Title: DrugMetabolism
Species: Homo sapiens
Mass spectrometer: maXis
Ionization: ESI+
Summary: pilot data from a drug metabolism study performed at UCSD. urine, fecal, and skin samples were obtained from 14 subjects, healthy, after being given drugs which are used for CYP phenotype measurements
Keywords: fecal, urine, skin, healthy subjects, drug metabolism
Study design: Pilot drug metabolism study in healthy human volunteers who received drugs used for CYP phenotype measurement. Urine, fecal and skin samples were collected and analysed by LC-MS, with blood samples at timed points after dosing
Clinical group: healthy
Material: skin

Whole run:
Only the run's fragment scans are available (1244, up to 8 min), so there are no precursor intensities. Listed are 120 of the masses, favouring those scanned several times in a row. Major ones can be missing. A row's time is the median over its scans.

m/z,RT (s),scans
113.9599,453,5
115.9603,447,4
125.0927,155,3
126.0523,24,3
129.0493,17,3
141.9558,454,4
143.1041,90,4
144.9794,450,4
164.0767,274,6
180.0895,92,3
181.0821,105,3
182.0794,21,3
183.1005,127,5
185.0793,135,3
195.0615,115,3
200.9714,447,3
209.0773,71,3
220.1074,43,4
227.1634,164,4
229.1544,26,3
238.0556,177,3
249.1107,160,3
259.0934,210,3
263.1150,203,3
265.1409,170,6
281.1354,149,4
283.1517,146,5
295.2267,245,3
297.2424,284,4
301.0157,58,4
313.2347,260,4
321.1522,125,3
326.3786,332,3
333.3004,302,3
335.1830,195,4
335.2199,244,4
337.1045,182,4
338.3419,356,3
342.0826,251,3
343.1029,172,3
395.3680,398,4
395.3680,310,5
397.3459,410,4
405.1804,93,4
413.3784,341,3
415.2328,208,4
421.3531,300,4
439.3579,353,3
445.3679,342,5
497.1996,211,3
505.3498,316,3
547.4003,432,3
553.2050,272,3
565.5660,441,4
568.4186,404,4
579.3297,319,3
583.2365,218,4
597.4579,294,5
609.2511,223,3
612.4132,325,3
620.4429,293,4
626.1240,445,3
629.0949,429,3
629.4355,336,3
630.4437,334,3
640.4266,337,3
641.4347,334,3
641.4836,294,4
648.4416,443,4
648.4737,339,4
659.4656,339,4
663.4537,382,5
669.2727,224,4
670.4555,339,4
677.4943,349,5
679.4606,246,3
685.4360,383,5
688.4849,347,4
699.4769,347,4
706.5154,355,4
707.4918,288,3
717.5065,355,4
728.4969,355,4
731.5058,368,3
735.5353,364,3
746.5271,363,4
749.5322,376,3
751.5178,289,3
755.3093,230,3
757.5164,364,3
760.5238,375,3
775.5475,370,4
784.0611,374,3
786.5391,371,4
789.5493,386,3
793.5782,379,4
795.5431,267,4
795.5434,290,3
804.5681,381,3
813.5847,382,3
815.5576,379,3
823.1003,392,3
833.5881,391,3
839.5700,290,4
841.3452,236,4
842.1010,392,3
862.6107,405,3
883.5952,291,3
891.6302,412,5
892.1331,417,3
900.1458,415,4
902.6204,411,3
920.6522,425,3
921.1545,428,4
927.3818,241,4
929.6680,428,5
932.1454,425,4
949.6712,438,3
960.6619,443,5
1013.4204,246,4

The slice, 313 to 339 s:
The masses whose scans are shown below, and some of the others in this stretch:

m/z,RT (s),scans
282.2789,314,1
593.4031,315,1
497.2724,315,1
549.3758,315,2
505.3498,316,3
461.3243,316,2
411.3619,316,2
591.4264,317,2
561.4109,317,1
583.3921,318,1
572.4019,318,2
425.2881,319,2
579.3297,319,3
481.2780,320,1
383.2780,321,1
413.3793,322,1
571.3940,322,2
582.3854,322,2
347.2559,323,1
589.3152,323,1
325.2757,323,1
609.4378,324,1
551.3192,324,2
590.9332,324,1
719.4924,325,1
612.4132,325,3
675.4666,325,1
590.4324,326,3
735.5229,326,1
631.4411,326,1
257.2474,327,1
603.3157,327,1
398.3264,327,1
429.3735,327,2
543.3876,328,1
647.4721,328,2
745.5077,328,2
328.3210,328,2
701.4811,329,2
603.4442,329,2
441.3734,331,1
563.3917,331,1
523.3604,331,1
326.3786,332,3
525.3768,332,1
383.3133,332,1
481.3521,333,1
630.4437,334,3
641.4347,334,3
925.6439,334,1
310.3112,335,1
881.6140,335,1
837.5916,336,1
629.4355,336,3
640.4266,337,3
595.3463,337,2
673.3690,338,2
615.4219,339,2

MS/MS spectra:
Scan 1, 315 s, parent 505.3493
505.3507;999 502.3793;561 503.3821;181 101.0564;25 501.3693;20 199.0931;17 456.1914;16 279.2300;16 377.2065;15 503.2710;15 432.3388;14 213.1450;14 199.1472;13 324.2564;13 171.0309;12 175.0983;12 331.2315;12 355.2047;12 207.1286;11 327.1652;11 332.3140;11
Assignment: Tentative composition C28H50NaO6+. This ion alone may not settle the call.

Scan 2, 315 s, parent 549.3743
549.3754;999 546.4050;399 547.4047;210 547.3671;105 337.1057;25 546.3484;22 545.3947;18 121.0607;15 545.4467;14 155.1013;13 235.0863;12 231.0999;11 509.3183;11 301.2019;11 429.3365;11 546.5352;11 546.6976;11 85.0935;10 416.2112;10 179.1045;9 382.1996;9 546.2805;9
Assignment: Tentative composition C32H53O7+. A better scan would help confirm this.

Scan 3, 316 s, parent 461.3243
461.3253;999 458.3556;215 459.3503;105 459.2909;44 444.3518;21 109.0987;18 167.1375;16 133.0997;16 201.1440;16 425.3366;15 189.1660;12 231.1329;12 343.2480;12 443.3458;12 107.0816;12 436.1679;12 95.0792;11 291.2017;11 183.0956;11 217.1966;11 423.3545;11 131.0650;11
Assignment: Tentative composition C28H45O5+. A better scan would help confirm this.

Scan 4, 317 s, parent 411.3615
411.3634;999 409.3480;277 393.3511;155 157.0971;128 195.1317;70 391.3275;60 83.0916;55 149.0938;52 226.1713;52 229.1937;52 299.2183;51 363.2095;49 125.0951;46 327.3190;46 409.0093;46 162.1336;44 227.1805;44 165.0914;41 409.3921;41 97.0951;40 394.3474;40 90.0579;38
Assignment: Tentative composition C29H47O+.

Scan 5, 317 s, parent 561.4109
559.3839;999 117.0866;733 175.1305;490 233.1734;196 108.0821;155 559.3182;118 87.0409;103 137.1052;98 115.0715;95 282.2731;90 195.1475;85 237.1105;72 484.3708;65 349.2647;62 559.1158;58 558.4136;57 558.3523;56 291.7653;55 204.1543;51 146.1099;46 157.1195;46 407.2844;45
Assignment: Tentative composition C34H57O6+. A better scan would help confirm this. Much of the strong signal is not assigned to this ion.

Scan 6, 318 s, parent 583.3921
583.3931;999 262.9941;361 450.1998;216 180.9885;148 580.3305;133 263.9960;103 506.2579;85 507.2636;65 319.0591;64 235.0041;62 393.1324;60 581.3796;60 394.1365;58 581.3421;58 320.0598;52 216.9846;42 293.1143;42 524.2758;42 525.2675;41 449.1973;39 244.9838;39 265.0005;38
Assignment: Tentative composition C34H56NaO6+. This ion alone may not settle the call.

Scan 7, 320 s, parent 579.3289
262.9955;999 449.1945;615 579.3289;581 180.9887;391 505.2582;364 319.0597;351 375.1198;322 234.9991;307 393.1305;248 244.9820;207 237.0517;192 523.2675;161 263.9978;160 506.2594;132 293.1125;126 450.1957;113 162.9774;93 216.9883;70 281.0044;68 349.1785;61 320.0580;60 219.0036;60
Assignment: Tentative composition C28H52O10P+. Confidence 0.67.
Fragment ions: 162.9774 C4H4O5P+ | 180.9887 C4H6O6P+ | 216.9883 C7H6O6P+ | 219.0036 C7H8O6P+ | 244.9820 C8H6O7P+ | 293.1125 C12H22O6P+ | 349.1785 C16H30O6P+ | 393.1305 C16H26O9P+ | 449.1945 C20H34O9P+ | 505.2582 C24H42O9P+ loss of C4H10O | 523.2675 C24H44O10P+ loss of C4H8 | 579.3289 C28H52O10P+ (precursor)

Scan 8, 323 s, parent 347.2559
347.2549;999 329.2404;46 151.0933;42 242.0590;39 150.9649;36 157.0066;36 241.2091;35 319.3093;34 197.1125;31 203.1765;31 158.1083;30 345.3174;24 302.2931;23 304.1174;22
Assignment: Ion formula C20H36NaO3+; adduct and structure open. This ion alone may not settle the call.

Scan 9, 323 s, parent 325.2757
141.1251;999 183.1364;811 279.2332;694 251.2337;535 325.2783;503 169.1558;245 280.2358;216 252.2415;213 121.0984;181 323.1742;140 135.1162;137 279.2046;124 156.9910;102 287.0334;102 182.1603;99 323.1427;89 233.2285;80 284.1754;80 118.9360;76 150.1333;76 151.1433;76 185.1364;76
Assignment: Ion C20H37O3+, likely [M+H]+ of C20H36O3; structure open. Confidence 0.85.
Fragment ions: 135.1162 C10H15+ | 141.1251 C9H17O+ | 183.1364 C11H19O2+ | 251.2337 C17H31O+ loss of C3H6O2 | 279.2332 C18H31O2+ loss of C2H6O

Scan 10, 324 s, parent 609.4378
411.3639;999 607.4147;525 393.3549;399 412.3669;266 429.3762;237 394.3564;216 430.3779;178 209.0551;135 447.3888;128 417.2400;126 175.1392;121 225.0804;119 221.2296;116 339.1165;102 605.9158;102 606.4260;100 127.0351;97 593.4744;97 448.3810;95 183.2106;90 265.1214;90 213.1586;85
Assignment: Tentative composition C35H61O8+. A better scan would help confirm this.

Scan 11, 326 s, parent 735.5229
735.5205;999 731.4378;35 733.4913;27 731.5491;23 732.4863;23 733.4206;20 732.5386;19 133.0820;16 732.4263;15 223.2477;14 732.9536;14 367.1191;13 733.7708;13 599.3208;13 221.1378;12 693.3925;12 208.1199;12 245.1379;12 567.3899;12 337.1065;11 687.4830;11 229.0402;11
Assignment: Tentative composition C37H76NaO12+. This ion alone may not settle the call.

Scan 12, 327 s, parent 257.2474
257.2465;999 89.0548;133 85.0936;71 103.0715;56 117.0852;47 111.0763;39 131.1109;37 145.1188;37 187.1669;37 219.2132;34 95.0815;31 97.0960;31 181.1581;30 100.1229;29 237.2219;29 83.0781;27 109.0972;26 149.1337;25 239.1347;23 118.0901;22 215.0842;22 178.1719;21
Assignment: Tentative composition C16H33O2+.

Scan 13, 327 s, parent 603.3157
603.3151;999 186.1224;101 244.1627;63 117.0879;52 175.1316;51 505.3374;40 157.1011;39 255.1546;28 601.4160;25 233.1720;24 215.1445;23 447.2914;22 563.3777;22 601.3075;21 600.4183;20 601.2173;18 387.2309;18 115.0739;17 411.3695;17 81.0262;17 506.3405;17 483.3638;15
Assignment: Precursor loses H3PO4 to 505.3374. Small ions: 157.1011 C12H13+.

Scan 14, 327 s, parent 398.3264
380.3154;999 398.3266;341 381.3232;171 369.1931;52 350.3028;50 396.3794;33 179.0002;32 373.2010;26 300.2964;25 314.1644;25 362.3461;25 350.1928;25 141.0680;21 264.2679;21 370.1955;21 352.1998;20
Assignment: Tentative composition C23H44NO4+. A better scan would help confirm this. Confidence 0.80.
Fragment ions: 350.3028 C22H40NO2+ loss of CH4O2 | 380.3154 C23H42NO3+ loss of H2O | 398.3266 C23H44NO4+ (precursor)

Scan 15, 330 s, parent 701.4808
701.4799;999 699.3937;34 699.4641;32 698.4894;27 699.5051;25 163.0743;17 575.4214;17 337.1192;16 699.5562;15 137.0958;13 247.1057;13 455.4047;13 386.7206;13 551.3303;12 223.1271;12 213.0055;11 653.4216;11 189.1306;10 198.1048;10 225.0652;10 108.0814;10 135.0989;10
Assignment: Tentative composition C36H70NaO11+. A better scan would help confirm this.

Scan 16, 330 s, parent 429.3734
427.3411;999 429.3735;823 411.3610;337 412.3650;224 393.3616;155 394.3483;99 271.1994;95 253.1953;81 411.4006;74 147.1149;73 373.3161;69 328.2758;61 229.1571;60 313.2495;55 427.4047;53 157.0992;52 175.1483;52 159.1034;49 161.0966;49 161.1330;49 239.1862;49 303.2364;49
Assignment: Tentative composition C29H49O2+.

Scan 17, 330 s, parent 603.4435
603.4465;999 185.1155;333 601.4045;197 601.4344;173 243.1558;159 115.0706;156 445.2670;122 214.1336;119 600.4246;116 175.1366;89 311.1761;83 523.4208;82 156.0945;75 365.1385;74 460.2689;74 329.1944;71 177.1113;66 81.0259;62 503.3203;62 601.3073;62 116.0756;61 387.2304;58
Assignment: Ion formula C31H64NaO9+; adduct and structure open. This ion alone may not settle the call.

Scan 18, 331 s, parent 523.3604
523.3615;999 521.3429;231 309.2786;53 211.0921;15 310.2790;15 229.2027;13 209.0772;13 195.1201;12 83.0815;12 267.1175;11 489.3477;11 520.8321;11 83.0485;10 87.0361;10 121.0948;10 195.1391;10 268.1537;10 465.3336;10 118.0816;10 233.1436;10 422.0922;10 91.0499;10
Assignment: Tentative composition C28H52NaO7+. A better scan would help confirm this.

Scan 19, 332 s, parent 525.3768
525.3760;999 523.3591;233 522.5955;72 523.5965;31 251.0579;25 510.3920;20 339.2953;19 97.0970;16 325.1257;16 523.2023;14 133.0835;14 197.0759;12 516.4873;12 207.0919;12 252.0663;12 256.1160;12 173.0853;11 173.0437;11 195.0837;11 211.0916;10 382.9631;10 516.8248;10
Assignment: Tentative composition C28H54NaO7+. A better scan would help confirm this.

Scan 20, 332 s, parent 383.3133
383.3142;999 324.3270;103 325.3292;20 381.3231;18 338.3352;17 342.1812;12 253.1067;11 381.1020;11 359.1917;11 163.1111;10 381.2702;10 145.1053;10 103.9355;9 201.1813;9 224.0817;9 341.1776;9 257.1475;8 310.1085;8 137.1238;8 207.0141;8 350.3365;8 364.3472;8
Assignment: Tentative composition C21H44NaO4+. This ion alone may not settle the call.

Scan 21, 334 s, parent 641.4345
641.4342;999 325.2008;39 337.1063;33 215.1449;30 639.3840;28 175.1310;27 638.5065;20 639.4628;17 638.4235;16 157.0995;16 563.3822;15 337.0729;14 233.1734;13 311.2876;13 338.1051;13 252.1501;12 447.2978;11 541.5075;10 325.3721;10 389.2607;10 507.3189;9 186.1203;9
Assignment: Precursor loses C6H6 to 563.3822.

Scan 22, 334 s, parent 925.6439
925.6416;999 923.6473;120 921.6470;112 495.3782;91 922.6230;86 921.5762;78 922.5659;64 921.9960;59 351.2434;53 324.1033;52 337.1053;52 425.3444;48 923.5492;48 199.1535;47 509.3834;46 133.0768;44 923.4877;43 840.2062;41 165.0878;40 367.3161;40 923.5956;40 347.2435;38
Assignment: Tentative composition C46H94NaO16+. This ion alone may not settle the call.

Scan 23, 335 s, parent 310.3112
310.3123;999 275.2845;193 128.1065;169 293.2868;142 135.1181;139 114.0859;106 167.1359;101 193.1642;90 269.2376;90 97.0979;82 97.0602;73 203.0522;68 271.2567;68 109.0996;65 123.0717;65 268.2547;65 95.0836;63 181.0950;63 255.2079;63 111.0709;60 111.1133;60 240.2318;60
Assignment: Ion formula C20H40NO+; adduct and structure open. A better scan would help confirm this.

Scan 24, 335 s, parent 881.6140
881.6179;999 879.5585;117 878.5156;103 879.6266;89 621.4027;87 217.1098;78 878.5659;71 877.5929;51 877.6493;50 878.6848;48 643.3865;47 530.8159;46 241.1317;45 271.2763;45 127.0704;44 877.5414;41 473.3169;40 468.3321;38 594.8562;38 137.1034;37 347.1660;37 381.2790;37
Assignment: Tentative composition C44H90NaO15+. This ion alone may not settle the call.

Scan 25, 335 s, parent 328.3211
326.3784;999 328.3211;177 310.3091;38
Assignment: Tentative composition C20H42NO2+. Much of the strong signal is not assigned to this ion.

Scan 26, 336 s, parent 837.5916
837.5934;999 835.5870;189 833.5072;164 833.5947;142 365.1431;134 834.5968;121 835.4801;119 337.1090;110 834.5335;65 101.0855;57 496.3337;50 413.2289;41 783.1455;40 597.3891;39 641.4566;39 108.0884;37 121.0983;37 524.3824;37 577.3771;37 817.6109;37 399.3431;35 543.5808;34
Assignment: Tentative composition C42H86NaO14+. This ion alone may not settle the call.

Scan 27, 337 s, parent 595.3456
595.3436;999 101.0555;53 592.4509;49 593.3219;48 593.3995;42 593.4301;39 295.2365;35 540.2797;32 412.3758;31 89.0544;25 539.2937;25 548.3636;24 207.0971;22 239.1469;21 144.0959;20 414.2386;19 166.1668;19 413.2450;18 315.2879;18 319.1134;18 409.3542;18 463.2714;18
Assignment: Tentative composition C30H52NaO10+. This ion alone may not settle the call.

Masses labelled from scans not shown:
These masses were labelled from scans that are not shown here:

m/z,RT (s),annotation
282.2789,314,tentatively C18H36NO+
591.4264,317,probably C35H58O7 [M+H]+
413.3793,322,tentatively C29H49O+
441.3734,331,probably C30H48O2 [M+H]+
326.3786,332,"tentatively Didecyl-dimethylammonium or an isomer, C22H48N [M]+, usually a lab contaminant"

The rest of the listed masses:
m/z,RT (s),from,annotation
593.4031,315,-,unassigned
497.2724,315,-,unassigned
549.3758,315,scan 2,tentatively C32H53O7+
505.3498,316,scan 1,tentatively C28H50NaO6+
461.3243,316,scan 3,tentatively C28H45O5+
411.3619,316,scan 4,tentatively C29H47O+
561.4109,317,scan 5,tentatively C34H57O6+ (the spectrum may be mixed)
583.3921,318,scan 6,tentatively C34H56NaO6+
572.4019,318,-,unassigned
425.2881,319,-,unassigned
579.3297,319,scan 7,tentatively C28H52O10P+
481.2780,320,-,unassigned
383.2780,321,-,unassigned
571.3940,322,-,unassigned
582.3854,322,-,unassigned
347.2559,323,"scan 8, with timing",probably [M+Na]+ of the molecule that gives 325.2757 (C20H36O3)
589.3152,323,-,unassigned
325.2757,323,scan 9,probably C20H36O3 [M+H]+
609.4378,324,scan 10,tentatively C35H61O8+
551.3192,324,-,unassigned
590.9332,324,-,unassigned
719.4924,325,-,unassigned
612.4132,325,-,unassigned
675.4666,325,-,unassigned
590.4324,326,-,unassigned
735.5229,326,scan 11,tentatively C37H76NaO12+
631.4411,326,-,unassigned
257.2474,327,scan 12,tentatively C16H33O2+
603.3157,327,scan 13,unassigned
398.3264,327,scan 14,tentatively C23H44NO4+
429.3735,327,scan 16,tentatively C29H49O2+
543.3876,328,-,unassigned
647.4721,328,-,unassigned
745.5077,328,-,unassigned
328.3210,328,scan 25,tentatively C20H42NO2+ (the spectrum may be mixed)
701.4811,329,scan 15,tentatively C36H70NaO11+
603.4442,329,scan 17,probably C31H64NaO9+
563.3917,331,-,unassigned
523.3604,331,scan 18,tentatively C28H52NaO7+
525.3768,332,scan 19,tentatively C28H54NaO7+
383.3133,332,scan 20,tentatively C21H44NaO4+
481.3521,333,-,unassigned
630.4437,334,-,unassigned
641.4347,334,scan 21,unassigned
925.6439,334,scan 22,tentatively C46H94NaO16+
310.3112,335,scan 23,probably C20H40NO+
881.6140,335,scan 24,tentatively C44H90NaO15+
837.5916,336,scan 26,tentatively C42H86NaO14+
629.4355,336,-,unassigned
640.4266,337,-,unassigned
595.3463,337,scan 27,tentatively C30H52NaO10+
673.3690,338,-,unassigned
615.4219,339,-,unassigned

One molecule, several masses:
- At 323 s, 2 masses probably come from one molecule, C20H36O3: 325.2757 [M+H]+ and 347.2559 [M+Na]+.